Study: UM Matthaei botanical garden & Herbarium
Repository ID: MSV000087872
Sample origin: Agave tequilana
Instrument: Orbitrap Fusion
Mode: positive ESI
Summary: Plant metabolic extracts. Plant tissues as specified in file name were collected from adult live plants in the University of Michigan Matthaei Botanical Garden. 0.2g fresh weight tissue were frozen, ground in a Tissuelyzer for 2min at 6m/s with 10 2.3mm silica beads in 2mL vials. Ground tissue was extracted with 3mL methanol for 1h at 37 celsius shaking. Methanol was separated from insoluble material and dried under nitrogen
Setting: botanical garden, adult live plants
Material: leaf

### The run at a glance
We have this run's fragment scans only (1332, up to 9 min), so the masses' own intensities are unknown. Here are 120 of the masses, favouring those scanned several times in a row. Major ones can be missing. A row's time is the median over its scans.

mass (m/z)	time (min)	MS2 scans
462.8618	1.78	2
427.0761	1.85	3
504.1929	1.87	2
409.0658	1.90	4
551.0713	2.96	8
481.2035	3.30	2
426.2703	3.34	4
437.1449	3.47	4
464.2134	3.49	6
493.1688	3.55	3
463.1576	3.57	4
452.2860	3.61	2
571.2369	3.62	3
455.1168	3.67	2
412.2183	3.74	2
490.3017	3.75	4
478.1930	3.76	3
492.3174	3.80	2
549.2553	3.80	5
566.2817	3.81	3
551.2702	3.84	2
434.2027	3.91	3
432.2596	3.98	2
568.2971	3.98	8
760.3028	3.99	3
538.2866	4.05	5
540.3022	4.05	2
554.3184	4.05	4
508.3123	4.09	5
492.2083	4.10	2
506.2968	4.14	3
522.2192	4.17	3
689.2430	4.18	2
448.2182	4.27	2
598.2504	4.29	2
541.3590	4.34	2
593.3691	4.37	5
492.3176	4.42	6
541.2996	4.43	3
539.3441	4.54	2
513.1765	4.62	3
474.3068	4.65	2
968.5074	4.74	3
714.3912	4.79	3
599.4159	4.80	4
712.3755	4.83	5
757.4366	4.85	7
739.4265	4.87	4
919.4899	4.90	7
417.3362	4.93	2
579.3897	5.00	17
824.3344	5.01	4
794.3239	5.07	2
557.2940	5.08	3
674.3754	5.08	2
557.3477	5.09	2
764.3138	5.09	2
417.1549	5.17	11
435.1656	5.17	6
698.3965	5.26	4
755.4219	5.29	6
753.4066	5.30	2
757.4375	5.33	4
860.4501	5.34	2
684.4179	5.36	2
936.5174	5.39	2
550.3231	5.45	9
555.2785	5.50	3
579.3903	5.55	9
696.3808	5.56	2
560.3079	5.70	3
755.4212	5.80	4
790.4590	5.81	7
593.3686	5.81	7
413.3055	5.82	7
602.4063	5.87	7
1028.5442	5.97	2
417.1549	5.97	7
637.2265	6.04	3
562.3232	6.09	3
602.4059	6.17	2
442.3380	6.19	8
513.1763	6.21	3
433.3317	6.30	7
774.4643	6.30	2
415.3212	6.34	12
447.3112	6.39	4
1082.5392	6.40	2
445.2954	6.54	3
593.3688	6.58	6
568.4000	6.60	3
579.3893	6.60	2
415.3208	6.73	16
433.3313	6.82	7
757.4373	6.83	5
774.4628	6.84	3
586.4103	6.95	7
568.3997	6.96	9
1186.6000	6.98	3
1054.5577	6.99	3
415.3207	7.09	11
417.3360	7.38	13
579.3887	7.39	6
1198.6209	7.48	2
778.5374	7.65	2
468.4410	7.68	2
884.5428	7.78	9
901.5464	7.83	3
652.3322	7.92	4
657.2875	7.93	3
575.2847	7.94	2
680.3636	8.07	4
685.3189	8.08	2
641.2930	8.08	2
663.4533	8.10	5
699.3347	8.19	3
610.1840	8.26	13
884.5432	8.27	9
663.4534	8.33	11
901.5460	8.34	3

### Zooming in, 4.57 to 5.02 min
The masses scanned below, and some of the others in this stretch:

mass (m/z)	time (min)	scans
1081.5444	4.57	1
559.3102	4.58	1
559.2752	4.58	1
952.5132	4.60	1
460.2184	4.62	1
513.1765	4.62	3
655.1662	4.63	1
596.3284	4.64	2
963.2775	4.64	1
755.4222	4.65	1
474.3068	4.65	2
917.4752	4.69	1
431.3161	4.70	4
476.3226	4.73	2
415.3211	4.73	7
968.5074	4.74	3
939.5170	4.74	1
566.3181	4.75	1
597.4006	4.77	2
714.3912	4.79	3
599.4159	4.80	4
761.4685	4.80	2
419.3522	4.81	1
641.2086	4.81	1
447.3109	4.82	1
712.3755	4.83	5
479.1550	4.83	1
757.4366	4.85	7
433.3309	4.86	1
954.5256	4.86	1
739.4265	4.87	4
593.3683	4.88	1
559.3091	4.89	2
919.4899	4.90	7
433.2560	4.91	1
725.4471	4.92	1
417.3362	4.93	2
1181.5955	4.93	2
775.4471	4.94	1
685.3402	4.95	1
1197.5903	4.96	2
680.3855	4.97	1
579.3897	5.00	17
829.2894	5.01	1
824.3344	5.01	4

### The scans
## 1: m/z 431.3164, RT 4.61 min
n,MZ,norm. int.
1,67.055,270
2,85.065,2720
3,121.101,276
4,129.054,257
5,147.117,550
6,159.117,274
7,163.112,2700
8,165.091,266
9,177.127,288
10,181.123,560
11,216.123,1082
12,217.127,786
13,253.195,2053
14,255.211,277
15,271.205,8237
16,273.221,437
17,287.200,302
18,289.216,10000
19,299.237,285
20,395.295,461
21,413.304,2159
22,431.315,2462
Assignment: Composition C27H43O4+; not identified further. Possibly formed in the source.
Annotated peaks:
85.065 = C5H9O+
147.117 = C11H15+
163.112 = C11H15O+
181.123 = C11H17O2+
253.195 = C19H25+
271.205 = C19H27O+
273.221 = C19H29O+
289.216 = C19H29O2+
395.295 = C27H39O2+ loss of 2 H2O
413.304 = C27H41O3+ loss of H2O
431.315 = C27H43O4+ precursor

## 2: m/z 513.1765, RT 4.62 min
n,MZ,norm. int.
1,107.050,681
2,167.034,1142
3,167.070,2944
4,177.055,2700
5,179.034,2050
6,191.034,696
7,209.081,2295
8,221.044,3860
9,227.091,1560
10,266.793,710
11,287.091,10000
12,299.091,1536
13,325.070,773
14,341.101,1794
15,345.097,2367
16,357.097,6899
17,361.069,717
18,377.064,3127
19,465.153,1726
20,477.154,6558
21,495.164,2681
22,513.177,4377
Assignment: Ion C27H29O10+, likely [M+H]+ of C27H28O10; structure open.
Annotated peaks:
107.050 = C7H7O+
167.034 = C8H7O4+
167.070 = C9H11O3+
177.055 = C10H9O3+
179.034 = C9H7O4+
191.034 = C10H7O4+
209.081 = C11H13O4+
221.044 = C11H9O5+
227.091 = C11H15O5+
287.091 = C16H15O5+
299.091 = C17H15O5+
325.070 = C18H13O6+
341.101 = C19H17O6+
345.097 = C18H17O7+
357.097 = C19H17O7+
465.153 = C26H25O8+ loss of CH4O2
477.154 = C27H25O8+ loss of 2 H2O
495.164 = C27H27O9+ loss of H2O
513.177 = C27H29O10+ precursor

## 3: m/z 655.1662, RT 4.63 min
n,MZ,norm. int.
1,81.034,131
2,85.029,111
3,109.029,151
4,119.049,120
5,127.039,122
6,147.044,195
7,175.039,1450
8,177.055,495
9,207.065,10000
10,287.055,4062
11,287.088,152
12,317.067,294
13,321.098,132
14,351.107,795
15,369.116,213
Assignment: Composition C32H31O15+; not identified further. Likely class: Flavonoids.
Annotated peaks:
175.039 = C10H7O3+
177.055 = C10H9O3+
207.065 = C11H11O4+
287.055 = C15H11O6+
351.107 = C17H19O8+

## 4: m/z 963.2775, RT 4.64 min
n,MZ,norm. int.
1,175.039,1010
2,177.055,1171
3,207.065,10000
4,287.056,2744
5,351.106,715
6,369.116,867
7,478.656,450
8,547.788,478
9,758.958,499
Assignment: Ion C44H51O24+, likely [M+H]+ of C44H50O24; structure open.
Ranked candidates for C44H50O24 [M+H]+:
COc1cc(C=CC(=O)OCC2OC(Oc3cc(O)c4c(=O)c(OC5OC(CO)C(O)C(O)C5OC5OC(C)C(O)C(O)C5O)c(-c5ccc(O)cc5)oc4c3)C(O)C(O)C2O)cc(OC)c1O (in silico) 0.07
COc1cc(C=CC(=O)OCC2OC(OC3C(Oc4c(-c5ccc(O)cc5)oc5cc(OC6OC(C)C(O)C(O)C6O)cc(O)c5c4=O)OC(CO)C(O)C3O)C(O)C(O)C2O)cc(OC)c1O 0.05
COc1cc(C=CC(=O)OC2C(OC3C(Oc4c(-c5ccc(O)cc5)oc5cc(OC6OC(C)C(O)C(O)C6O)cc(O)c5c4=O)OC(CO)C(O)C3O)OC(CO)C(O)C2O)cc(OC)c1O 0.04
COc1cc(C=CC(=O)OCC2OC(Oc3cc(O)c4c(=O)c(OC5OC(COC6OC(C)C(O)C(O)C6O)C(O)C(O)C5O)c(-c5ccc(O)cc5)oc4c3)C(O)C(O)C2O)cc(OC)c1O (in silico) 0.03
something else 0.81
Annotated peaks:
175.039 = C10H7O3+
177.055 = C10H9O3+
207.065 = C11H11O4+
287.056 = C15H11O6+

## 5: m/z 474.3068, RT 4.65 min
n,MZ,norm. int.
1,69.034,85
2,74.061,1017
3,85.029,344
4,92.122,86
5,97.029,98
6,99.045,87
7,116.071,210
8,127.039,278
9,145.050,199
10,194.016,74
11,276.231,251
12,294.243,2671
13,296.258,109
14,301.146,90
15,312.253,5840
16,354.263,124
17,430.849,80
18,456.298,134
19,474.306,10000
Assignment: Tentative composition C24H44NO8+.
Annotated peaks:
74.061 = C3H8NO+
85.029 = C4H5O2+
127.039 = C6H7O3+
276.231 = C18H30NO+
294.243 = C18H32NO2+
312.253 = C18H34NO3+
474.306 = C24H44NO8+ precursor

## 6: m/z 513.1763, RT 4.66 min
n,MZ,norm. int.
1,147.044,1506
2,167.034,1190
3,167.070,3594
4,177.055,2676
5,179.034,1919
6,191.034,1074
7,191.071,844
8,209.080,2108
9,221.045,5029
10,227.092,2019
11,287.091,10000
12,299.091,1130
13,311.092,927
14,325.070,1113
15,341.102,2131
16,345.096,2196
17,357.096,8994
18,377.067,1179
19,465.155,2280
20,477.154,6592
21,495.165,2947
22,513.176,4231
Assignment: Composition C27H29O10+; not identified further.
Annotated peaks:
147.044 = C9H7O2+
167.034 = C8H7O4+
167.070 = C9H11O3+
177.055 = C10H9O3+
179.034 = C9H7O4+
191.034 = C10H7O4+
191.071 = C11H11O3+
209.080 = C11H13O4+
221.045 = C11H9O5+
227.092 = C11H15O5+
287.091 = C16H15O5+
299.091 = C17H15O5+
311.092 = C18H15O5+
325.070 = C18H13O6+
341.102 = C19H17O6+
345.096 = C18H17O7+
357.096 = C19H17O7+
465.155 = C26H25O8+ loss of CH4O2
477.154 = C27H25O8+ loss of 2 H2O
495.165 = C27H27O9+ loss of H2O
513.176 = C27H29O10+ precursor

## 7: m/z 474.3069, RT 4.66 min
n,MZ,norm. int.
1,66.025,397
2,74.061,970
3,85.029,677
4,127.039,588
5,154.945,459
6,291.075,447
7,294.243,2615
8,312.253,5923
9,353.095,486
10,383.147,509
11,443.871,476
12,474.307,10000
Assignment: Tentative composition C24H44NO8+.
Annotated peaks:
74.061 = C3H8NO+
85.029 = C4H5O2+
127.039 = C6H7O3+
294.243 = C18H32NO2+
312.253 = C18H34NO3+
474.307 = C24H44NO8+ precursor

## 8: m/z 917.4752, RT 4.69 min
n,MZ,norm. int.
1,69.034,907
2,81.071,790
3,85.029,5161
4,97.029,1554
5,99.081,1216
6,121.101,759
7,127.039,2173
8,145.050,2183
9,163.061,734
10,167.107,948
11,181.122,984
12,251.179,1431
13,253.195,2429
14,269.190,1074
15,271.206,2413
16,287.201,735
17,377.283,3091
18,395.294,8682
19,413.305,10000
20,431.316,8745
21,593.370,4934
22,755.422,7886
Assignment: Composition C45H73O19+; not identified further.
Annotated peaks:
69.034 = C4H5O+
81.071 = C6H9+
85.029 = C4H5O2+
97.029 = C5H5O2+
99.081 = C6H11O+
121.101 = C9H13+
127.039 = C6H7O3+
145.050 = C6H9O4+
163.061 = C6H11O5+
167.107 = C10H15O2+
181.122 = C11H17O2+
251.179 = C19H23+
253.195 = C19H25+
269.190 = C19H25O+
271.206 = C19H27O+
287.201 = C19H27O2+
377.283 = C27H37O+
395.294 = C27H39O2+
413.305 = C27H41O3+
431.316 = C27H43O4+
755.422 = C39H63O14+

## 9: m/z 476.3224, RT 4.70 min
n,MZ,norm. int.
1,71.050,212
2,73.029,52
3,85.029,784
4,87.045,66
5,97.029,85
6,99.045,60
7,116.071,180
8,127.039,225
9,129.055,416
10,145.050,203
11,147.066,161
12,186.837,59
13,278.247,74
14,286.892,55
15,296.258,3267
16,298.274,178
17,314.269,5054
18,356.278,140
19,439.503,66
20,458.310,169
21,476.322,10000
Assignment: Ion C24H46NO8+, likely [M+H]+ of C24H45NO8; structure open.
Annotated peaks:
71.050 = C4H7O+
85.029 = C4H5O2+
127.039 = C6H7O3+
129.055 = C6H9O3+
145.050 = C6H9O4+
296.258 = C18H34NO2+
314.269 = C18H36NO3+
476.322 = C24H46NO8+ precursor

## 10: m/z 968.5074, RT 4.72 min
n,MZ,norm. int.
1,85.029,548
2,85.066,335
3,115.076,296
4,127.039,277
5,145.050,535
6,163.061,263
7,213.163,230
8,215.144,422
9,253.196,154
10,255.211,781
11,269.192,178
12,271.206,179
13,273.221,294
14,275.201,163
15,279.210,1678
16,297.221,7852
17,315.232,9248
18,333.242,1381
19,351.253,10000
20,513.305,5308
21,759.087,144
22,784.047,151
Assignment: Tentative composition C45H78NO21+.
Annotated peaks:
85.029 = C4H5O2+
145.050 = C6H9O4+
215.144 = C15H19O+
255.211 = C19H27+
279.210 = C21H27+
297.221 = C21H29O+
315.232 = C21H31O2+
333.242 = C21H33O3+
351.253 = C21H35O4+
513.305 = C27H45O9+

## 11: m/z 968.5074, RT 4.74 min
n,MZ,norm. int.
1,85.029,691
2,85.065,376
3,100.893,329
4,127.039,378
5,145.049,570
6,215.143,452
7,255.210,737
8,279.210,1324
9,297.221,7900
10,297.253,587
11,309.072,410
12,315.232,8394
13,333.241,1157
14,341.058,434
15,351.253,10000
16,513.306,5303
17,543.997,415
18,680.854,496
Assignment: Tentative composition C45H78NO21+.
Annotated peaks:
85.029 = C4H5O2+
145.049 = C6H9O4+
215.143 = C15H19O+
255.210 = C19H27+
279.210 = C21H27+
297.221 = C21H29O+
315.232 = C21H31O2+
351.253 = C21H35O4+
513.306 = C27H45O9+

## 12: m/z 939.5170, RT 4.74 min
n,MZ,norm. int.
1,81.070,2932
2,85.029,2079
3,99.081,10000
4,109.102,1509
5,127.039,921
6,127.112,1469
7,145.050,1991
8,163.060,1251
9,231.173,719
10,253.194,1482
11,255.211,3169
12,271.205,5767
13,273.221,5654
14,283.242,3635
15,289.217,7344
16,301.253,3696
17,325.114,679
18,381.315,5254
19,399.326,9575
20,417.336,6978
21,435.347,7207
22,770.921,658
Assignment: [M+H]+ of C45H78O20; a weak lead is chamaeliroside E, CC(C)C(O)C(O)CC(C)C1C(OC2OC(CO)C(O)C(O)C2O)CC2C3CC(O)C4CC(OC5OC(COC6OC(CO)C(O)C(O)C6O)C(O)C(O)C5O)CCC4(C)C3CCC21C or something close to it.
Ranked candidates for C45H78O20 [M+H]+:
chamaeliroside E, CC(C)C(O)C(O)CC(C)C1C(OC2OC(CO)C(O)C(O)C2O)CC2C3CC(O)C4CC(OC5OC(COC6OC(CO)C(O)C(O)C6O)C(O)C(O)C5O)CCC4(C)C3CCC21C 0.35
CC(C)C(O)C(O)CC(C)C1C(O)CC2C3CC(O)C4CC(OC5OC(COC6OC(COC7OC(CO)C(O)C(O)C7O)C(O)C(O)C6O)C(O)C(O)C5O)CCC4(C)C3CCC21C (in silico) 0.03
something else 0.62
Annotated peaks:
81.070 = C6H9+
85.029 = C4H5O2+
99.081 = C6H11O+
109.102 = C8H13+
127.039 = C6H7O3+
127.112 = C8H15O+
145.050 = C6H9O4+
163.060 = C6H11O5+
253.194 = C19H25+
255.211 = C19H27+
271.205 = C19H27O+
273.221 = C19H29O+
283.242 = C21H31+
289.217 = C19H29O2+
301.253 = C21H33O+
325.114 = C12H21O10+
381.315 = C27H41O+
399.326 = C27H43O2+
417.336 = C27H45O3+
435.347 = C27H47O4+

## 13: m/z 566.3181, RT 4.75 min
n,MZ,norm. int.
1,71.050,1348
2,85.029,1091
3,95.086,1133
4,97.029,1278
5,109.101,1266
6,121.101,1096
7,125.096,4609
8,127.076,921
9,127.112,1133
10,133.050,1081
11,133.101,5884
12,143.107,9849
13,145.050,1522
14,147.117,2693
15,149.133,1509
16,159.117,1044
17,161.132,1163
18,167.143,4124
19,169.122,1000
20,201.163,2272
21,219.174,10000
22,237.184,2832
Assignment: Ion C26H48NO12+, likely [M+NH4]+ of C26H44O12; structure open.
Annotated peaks:
71.050 = C4H7O+
85.029 = C4H5O2+
95.086 = C7H11+
97.029 = C5H5O2+
109.101 = C8H13+
121.101 = C9H13+
125.096 = C8H13O+
127.076 = C7H11O2+
127.112 = C8H15O+
133.050 = C5H9O4+
133.101 = C10H13+
143.107 = C8H15O2+
145.050 = C6H9O4+
147.117 = C11H15+
149.133 = C11H17+
159.117 = C12H15+
161.132 = C12H17+
167.143 = C11H19O+
169.122 = C10H17O2+
201.163 = C15H21+
219.174 = C15H23O+
237.184 = C15H25O2+

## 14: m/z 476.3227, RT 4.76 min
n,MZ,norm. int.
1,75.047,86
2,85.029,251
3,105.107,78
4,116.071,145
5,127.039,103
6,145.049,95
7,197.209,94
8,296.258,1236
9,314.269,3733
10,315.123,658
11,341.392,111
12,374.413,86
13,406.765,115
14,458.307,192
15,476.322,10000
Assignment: Ion C24H46NO8+, likely [M+H]+ of C24H45NO8; structure open.
Annotated peaks:
85.029 = C4H5O2+
296.258 = C18H34NO2+
314.269 = C18H36NO3+
476.322 = C24H46NO8+ precursor

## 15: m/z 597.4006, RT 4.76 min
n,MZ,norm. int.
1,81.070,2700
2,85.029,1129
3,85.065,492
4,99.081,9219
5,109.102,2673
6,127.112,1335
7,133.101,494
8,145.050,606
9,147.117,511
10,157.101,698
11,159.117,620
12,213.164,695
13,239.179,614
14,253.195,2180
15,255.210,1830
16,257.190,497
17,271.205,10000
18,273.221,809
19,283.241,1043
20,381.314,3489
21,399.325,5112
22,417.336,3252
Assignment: Ion C33H57O9+, likely [M+H]+ of C33H56O9; structure open. Likely class: Steroids and steroid derivatives.
Annotated peaks:
81.070 = C6H9+
85.029 = C4H5O2+
85.065 = C5H9O+
99.081 = C6H11O+
109.102 = C8H13+
127.112 = C8H15O+
133.101 = C10H13+
145.050 = C6H9O4+
147.117 = C11H15+
157.101 = C12H13+
159.117 = C12H15+
213.164 = C16H21+
239.179 = C18H23+
253.195 = C19H25+
257.190 = C18H25O+
271.205 = C19H27O+
273.221 = C19H29O+
283.241 = C21H31+
399.325 = C27H43O2+
417.336 = C27H45O3+

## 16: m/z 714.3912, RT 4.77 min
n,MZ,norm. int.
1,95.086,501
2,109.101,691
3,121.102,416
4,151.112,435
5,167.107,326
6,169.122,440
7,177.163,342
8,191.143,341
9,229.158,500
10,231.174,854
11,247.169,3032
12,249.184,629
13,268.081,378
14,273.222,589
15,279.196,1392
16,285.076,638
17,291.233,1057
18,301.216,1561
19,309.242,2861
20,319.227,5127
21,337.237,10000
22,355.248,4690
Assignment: Ion C32H60NO16+, likely [M+NH4]+ of C32H56O16; structure open.
Annotated peaks:
95.086 = C7H11+
109.101 = C8H13+
121.102 = C9H13+
151.112 = C10H15O+
169.122 = C10H17O2+
229.158 = C16H21O+
231.174 = C16H23O+
247.169 = C16H23O2+
249.184 = C16H25O2+
273.222 = C19H29O+
279.196 = C17H27O3+
285.076 = C16H13O5+
291.233 = C19H31O2+
301.216 = C20H29O2+
309.242 = C19H33O3+
319.227 = C20H31O3+
337.237 = C20H33O4+
355.248 = C20H35O5+

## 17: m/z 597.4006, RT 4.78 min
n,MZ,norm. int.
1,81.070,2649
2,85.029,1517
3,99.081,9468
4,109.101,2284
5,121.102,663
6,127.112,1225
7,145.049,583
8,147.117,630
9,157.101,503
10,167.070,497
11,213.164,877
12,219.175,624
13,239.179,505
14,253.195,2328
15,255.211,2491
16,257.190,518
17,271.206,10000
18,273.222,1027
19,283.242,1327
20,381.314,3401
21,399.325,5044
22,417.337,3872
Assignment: Ion C33H57O9+, likely [M+H]+ of C33H56O9; structure open.
Annotated peaks:
81.070 = C6H9+
85.029 = C4H5O2+
99.081 = C6H11O+
109.101 = C8H13+
121.102 = C9H13+
127.112 = C8H15O+
145.049 = C6H9O4+
147.117 = C11H15+
157.101 = C12H13+
167.070 = C9H11O3+
213.164 = C16H21+
219.175 = C15H23O+
239.179 = C18H23+
253.195 = C19H25+
255.211 = C19H27+
257.190 = C18H25O+
271.206 = C19H27O+
273.222 = C19H29O+
283.242 = C21H31+
399.325 = C27H43O2+
417.337 = C27H45O3+

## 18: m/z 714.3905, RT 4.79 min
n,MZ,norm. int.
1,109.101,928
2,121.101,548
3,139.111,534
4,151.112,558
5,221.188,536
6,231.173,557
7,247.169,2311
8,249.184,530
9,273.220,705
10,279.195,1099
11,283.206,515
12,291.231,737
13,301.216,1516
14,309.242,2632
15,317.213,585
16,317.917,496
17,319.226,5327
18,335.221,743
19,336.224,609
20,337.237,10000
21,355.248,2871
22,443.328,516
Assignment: Ion C32H60NO16+, likely [M+NH4]+ of C32H56O16; structure open.
Annotated peaks:
109.101 = C8H13+
121.101 = C9H13+
139.111 = C9H15O+
151.112 = C10H15O+
247.169 = C16H23O2+
249.184 = C16H25O2+
279.195 = C17H27O3+
283.206 = C20H27O+
291.231 = C19H31O2+
301.216 = C20H29O2+
309.242 = C19H33O3+
319.226 = C20H31O3+
335.221 = C20H31O4+
337.237 = C20H33O4+
355.248 = C20H35O5+

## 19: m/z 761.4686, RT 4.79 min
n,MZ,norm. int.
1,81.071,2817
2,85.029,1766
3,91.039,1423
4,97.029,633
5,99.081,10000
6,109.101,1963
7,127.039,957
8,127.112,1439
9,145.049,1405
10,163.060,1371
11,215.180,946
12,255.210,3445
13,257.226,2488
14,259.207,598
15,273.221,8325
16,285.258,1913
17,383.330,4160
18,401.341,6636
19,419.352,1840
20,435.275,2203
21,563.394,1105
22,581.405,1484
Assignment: Ion C39H69O14+, likely [M+H]+ of C39H68O14; structure open.
Annotated peaks:
81.071 = C6H9+
85.029 = C4H5O2+
91.039 = C3H7O3+
97.029 = C5H5O2+
99.081 = C6H11O+
109.101 = C8H13+
127.039 = C6H7O3+
127.112 = C8H15O+
145.049 = C6H9O4+
163.060 = C6H11O5+
215.180 = C16H23+
255.210 = C19H27+
257.226 = C19H29+
273.221 = C19H29O+
285.258 = C21H33+
383.330 = C27H43O+
401.341 = C27H45O2+
419.352 = C27H47O3+
435.275 = C25H39O6+
563.394 = C33H55O7+
581.405 = C33H57O8+

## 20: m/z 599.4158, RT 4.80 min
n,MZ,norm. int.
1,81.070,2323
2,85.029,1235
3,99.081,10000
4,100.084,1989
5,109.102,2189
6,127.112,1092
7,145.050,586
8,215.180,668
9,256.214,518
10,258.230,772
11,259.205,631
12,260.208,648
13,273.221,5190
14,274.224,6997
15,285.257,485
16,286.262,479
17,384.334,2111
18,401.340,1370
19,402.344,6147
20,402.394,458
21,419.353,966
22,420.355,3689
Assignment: Ion C33H59O9+, likely [M+H]+ of C33H58O9; structure open.

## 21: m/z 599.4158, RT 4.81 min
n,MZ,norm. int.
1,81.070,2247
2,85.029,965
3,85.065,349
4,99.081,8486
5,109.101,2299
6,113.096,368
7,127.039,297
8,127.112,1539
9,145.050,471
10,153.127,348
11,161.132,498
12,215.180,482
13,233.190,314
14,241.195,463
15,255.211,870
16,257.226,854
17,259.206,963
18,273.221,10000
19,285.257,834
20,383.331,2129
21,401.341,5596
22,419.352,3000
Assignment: Ion C33H59O9+, likely [M+H]+ of C33H58O9; structure open.
Ranked candidates for C33H58O9 [M+H]+:
CC(CCC(O)C(C)C1C(O)CC2C3CCC4CC(O)CCC4(C)C3CCC21C)COC1OC(CO)C(O)C(O)C1O (in silico) 0.12
something else 0.88
Annotated peaks:
81.070 = C6H9+
85.029 = C4H5O2+
99.081 = C6H11O+
109.101 = C8H13+
127.112 = C8H15O+
145.050 = C6H9O4+
161.132 = C12H17+
215.180 = C16H23+
241.195 = C18H25+
255.211 = C19H27+
257.226 = C19H29+
259.206 = C18H27O+
273.221 = C19H29O+
401.341 = C27H45O2+
419.352 = C27H47O3+

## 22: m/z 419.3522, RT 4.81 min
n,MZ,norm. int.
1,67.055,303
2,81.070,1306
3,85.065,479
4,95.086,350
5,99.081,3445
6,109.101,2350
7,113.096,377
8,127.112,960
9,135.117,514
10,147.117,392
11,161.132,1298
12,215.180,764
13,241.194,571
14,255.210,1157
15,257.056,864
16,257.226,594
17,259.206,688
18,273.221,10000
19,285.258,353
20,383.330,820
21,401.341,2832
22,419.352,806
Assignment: Composition C27H47O3+; not identified further. Likely class: Steroids and steroid derivatives.
Annotated peaks:
81.070 = C6H9+
85.065 = C5H9O+
99.081 = C6H11O+
109.101 = C8H13+
127.112 = C8H15O+
135.117 = C10H15+
161.132 = C12H17+
215.180 = C16H23+
257.226 = C19H29+
259.206 = C18H27O+
273.221 = C19H29O+
383.330 = C27H43O+ loss of 2 H2O
401.341 = C27H45O2+ loss of H2O
419.352 = C27H47O3+ precursor

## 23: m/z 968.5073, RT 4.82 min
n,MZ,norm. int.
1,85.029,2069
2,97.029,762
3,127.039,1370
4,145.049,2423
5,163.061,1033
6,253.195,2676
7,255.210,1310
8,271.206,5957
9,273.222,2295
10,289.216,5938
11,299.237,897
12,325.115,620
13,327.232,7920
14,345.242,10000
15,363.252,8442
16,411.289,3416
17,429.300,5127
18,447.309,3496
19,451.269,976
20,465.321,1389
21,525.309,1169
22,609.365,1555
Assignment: Ion C45H78NO21+, likely [M+NH4]+ of C45H74O21; structure open.
Annotated peaks:
85.029 = C4H5O2+
97.029 = C5H5O2+
127.039 = C6H7O3+
145.049 = C6H9O4+
163.061 = C6H11O5+
253.195 = C19H25+
255.210 = C19H27+
271.206 = C19H27O+
273.222 = C19H29O+
289.216 = C19H29O2+
299.237 = C21H31O+
327.232 = C22H31O2+
345.242 = C22H33O3+
363.252 = C22H35O4+
411.289 = C27H39O3+
429.300 = C27H41O4+
447.309 = C27H43O5+
451.269 = C25H39O7+
465.321 = C27H45O6+

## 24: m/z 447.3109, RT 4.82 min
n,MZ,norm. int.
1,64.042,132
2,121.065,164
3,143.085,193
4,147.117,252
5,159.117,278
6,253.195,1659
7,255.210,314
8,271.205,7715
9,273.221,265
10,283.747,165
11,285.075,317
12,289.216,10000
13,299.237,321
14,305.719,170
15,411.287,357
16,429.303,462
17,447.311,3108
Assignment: Composition C27H43O5+; not identified further.
Annotated peaks:
253.195 = C19H25+
271.205 = C19H27O+
289.216 = C19H29O2+
447.311 = C27H43O5+ precursor

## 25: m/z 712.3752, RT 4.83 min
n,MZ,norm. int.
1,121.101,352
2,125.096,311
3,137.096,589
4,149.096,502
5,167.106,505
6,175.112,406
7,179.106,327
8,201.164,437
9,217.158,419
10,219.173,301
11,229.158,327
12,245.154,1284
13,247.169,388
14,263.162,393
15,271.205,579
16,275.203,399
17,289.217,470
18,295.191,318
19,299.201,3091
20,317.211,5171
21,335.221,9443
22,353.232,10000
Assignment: Ion C32H58NO16+, likely [M+NH4]+ of C32H54O16; structure open.
Annotated peaks:
137.096 = C9H13O+
149.096 = C10H13O+
167.106 = C10H15O2+
175.112 = C12H15O+
201.164 = C15H21+
217.158 = C15H21O+
245.154 = C16H21O2+
271.205 = C19H27O+
289.217 = C19H29O2+
299.201 = C20H27O2+
317.211 = C20H29O3+
335.221 = C20H31O4+
353.232 = C20H33O5+

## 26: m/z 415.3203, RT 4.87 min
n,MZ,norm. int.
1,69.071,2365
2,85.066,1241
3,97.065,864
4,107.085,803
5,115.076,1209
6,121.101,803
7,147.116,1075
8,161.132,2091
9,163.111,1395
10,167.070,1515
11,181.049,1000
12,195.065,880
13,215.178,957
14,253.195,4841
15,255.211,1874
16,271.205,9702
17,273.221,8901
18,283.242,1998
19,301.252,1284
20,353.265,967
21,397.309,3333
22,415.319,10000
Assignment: Ion C27H43O3+, likely [M+H]+ of C27H42O3; structure open.
Ranked candidates for C27H42O3 [M+H]+:
Smilagenone, CC1CCC2(OC1)OC1CC3C4CCC5CC(=O)CCC5(C)C4CCC3(C)C1C2C 0.17
CC1COC23OC4CC5C6CCC7CC(O)CCC7(C)C6CCC5(C)C4C2(C)C3C1 0.06
CC1CCC2(OC1)OC1C(=O)C3C4CCC5CCCCC5(C)C4CCC3(C)C1C2C 0.05
something else 0.72
Annotated peaks:
69.071 = C5H9+
85.066 = C5H9O+
97.065 = C6H9O+
107.085 = C8H11+
115.076 = C6H11O2+
121.101 = C9H13+
147.116 = C11H15+
161.132 = C12H17+
163.111 = C11H15O+
167.070 = C9H11O3+
253.195 = C19H25+
255.211 = C19H27+
271.205 = C19H27O+
273.221 = C19H29O+
283.242 = C21H31+
301.252 = C21H33O+
397.309 = C27H41O2+ loss of H2O
415.319 = C27H43O3+ precursor

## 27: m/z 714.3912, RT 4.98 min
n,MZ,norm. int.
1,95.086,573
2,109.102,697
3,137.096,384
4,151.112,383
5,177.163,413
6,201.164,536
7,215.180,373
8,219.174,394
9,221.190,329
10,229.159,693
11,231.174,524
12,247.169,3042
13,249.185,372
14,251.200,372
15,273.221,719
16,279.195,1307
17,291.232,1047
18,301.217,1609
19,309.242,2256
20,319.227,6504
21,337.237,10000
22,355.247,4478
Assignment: Ion C32H60NO16+, likely [M+NH4]+ of C32H56O16; structure open.
Annotated peaks:
95.086 = C7H11+
109.102 = C8H13+
177.163 = C13H21+
201.164 = C15H21+
229.159 = C16H21O+
231.174 = C16H23O+
247.169 = C16H23O2+
273.221 = C19H29O+
279.195 = C17H27O3+
291.232 = C19H31O2+
301.217 = C20H29O2+
309.242 = C19H33O3+
319.227 = C20H31O3+
337.237 = C20H33O4+
355.247 = C20H35O5+

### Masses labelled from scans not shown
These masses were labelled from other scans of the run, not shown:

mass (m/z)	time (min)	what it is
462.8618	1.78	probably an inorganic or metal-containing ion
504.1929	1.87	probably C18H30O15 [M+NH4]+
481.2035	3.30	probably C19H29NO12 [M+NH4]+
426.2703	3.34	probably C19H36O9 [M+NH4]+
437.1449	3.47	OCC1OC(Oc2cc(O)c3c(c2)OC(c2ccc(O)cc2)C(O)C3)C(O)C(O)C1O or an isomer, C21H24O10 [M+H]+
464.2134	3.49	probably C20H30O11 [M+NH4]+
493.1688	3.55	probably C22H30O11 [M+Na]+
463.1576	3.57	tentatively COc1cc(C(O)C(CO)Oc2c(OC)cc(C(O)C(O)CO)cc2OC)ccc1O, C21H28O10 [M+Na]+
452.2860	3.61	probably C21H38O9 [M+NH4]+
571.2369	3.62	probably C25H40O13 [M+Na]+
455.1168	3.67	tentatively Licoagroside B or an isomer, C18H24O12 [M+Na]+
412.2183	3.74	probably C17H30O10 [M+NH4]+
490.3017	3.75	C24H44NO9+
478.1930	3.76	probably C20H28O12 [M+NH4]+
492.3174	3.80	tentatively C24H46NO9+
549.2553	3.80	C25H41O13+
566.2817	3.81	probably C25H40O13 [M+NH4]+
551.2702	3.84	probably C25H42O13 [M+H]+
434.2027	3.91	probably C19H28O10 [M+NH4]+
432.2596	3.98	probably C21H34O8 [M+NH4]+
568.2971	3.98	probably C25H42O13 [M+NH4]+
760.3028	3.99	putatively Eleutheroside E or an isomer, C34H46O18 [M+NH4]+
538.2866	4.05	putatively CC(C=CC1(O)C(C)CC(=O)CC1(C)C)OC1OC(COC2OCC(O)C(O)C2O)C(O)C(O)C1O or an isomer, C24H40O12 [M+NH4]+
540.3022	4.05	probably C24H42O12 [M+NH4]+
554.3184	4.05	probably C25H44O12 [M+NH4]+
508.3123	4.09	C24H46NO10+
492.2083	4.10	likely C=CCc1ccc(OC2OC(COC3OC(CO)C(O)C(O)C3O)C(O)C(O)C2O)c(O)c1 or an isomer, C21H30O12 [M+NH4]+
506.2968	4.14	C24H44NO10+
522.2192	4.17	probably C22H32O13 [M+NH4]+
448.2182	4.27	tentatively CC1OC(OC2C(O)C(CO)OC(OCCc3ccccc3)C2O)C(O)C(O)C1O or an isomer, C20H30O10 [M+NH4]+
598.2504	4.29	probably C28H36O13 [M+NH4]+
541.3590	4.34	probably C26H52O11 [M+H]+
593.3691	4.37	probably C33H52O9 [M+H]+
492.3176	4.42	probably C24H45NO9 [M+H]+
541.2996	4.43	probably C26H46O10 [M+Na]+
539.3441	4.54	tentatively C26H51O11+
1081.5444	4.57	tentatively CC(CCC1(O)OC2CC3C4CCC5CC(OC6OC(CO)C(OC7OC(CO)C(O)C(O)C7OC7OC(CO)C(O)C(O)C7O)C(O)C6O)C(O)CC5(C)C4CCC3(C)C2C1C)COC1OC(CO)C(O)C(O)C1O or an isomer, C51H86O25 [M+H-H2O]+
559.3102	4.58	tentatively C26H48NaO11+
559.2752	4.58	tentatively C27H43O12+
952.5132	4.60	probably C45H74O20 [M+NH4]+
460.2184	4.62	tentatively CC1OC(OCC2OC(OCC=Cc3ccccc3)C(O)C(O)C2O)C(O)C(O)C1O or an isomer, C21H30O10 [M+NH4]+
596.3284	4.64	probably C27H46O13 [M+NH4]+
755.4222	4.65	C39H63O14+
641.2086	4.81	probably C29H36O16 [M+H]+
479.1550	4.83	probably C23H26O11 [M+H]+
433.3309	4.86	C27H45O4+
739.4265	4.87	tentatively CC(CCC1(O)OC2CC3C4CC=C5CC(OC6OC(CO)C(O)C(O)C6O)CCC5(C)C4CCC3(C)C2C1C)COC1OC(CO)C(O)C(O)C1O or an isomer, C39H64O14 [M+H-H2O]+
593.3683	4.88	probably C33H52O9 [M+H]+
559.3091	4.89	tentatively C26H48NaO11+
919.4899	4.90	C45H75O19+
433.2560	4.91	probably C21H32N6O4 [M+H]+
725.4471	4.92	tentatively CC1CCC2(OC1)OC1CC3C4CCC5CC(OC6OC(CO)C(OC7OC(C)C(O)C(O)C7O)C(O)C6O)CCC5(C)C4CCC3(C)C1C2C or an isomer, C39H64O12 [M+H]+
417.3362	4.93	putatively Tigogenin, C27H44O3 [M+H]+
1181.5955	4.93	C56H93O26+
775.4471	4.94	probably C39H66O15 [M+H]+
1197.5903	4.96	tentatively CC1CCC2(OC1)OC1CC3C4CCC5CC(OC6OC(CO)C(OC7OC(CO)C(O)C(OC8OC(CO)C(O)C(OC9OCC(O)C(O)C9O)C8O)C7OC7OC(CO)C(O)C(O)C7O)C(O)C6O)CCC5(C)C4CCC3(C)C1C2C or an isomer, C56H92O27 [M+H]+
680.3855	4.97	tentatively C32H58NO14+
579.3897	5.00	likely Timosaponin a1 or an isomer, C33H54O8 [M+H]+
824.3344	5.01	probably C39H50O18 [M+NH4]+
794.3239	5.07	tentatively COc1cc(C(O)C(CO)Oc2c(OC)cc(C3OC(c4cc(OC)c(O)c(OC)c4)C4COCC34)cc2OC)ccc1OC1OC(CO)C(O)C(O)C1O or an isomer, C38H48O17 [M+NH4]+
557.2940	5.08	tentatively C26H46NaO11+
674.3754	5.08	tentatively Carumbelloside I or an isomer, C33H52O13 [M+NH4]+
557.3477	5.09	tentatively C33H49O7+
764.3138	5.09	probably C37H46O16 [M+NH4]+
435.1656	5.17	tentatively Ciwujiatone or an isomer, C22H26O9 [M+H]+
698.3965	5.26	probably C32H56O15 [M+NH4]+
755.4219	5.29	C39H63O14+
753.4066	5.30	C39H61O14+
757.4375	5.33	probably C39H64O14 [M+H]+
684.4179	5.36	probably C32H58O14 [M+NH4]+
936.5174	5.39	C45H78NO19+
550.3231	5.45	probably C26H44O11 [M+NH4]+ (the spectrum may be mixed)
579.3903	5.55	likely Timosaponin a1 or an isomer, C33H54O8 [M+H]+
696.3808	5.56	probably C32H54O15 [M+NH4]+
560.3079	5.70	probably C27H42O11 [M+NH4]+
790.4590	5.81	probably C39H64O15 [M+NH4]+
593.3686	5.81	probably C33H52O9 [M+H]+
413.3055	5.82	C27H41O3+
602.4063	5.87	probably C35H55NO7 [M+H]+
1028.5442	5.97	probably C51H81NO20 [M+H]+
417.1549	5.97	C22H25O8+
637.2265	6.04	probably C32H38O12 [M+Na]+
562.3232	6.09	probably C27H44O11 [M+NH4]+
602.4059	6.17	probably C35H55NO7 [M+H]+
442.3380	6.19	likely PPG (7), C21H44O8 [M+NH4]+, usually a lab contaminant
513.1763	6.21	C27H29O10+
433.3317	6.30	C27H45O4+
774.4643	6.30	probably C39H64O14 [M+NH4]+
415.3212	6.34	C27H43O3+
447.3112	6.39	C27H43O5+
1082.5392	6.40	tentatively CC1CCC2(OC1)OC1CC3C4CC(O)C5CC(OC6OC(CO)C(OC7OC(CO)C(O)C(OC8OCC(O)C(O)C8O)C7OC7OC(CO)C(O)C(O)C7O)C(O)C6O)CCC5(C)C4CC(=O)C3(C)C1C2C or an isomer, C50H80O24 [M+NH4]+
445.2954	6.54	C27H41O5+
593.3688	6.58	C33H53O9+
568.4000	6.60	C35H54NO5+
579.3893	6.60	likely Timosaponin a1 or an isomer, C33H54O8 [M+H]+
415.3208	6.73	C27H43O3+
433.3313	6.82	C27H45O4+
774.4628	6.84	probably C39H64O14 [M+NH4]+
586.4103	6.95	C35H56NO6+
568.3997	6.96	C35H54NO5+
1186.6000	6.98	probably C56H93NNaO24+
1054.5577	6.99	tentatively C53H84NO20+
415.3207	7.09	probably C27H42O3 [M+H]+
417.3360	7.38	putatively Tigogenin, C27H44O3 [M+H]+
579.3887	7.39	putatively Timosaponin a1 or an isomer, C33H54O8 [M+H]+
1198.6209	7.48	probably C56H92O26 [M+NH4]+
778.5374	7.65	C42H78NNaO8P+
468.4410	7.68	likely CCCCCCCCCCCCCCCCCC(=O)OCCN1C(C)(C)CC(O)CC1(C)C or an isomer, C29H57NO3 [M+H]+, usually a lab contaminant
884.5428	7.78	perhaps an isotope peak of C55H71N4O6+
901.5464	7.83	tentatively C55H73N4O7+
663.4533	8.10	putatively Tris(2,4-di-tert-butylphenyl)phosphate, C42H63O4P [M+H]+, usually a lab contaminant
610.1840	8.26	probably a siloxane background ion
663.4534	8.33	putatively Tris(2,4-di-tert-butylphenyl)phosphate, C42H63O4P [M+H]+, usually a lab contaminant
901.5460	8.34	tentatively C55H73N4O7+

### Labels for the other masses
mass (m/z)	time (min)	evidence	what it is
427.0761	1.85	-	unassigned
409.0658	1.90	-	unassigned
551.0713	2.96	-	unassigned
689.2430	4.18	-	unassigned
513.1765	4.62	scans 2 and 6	probably C27H28O10 [M+H]+
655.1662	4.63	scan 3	C32H31O15+
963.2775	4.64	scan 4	probably C44H50O24 [M+H]+
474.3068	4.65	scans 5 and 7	tentatively C24H44NO8+
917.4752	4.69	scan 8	C45H73O19+
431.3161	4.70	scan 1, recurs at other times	C27H43O4+ (perhaps background, or a peak's tail)
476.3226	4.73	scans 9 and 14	probably C24H45NO8 [M+H]+
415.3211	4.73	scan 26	probably C27H42O3 [M+H]+
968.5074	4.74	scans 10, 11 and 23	probably C45H74O21 [M+NH4]+
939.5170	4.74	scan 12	tentatively chamaeliroside E or an isomer, C45H78O20 [M+H]+
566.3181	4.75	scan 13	probably C26H44O12 [M+NH4]+
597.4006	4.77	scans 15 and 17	probably C33H56O9 [M+H]+
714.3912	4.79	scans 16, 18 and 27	probably C32H56O16 [M+NH4]+
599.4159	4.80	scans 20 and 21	probably C33H58O9 [M+H]+
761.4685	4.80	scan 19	probably C39H68O14 [M+H]+
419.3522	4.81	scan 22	C27H47O3+
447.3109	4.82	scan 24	C27H43O5+
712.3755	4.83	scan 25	probably C32H54O16 [M+NH4]+
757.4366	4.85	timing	probably [M+H]+ of the molecule that gives 739.4265 (C39H64O14)
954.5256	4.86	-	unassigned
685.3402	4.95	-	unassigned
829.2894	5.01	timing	probably [M+Na]+ of the molecule that gives 824.3344 (C39H50O18)
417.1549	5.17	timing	probably [M+H-H2O]+ of the molecule that gives 435.1656 (tentatively Ciwujiatone or an isomer)
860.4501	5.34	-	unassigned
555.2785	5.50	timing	probably [M+Na]+ of the molecule that gives 550.3231 (C26H44O11)
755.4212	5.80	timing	probably [M+H-H2O]+ of the molecule that gives 790.4590 (C39H64O15)
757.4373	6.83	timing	probably [M+H]+ of the molecule that gives 774.4628 (C39H64O14)
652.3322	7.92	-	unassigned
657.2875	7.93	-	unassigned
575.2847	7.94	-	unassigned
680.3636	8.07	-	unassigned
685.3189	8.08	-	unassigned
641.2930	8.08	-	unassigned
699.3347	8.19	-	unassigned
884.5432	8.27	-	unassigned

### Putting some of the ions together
- At 4.87 min, 2 masses probably come from one molecule, tentatively CC(CCC1(O)OC2CC3C4CC=C5CC(OC6OC(CO)C(O)C(O)C6O)CCC5(C)C4CCC3(C)C2C1C)COC1OC(CO)C(O)C(O)C1O or an isomer (C39H64O14): 739.4265 [M+H-H2O]+ and 757.4366 [M+H]+.
- At 5.01 min, 2 masses probably come from one molecule, C39H50O18: 824.3344 [M+NH4]+ and 829.2894 [M+Na]+.
- At 5.17 min, 2 masses probably come from one molecule, tentatively Ciwujiatone or an isomer (C22H26O9): 435.1656 [M+H]+ and 417.1549 [M+H-H2O]+.
- At 5.45 min, 2 masses probably come from one molecule, C26H44O11: 550.3231 [M+NH4]+ and 555.2785 [M+Na]+.
- At 5.81 min, 2 masses probably come from one molecule, C39H64O15: 790.4590 [M+NH4]+ and 755.4212 [M+H-H2O]+.
- At 6.84 min, 2 masses probably come from one molecule, C39H64O14: 774.4628 [M+NH4]+ and 757.4373 [M+H]+.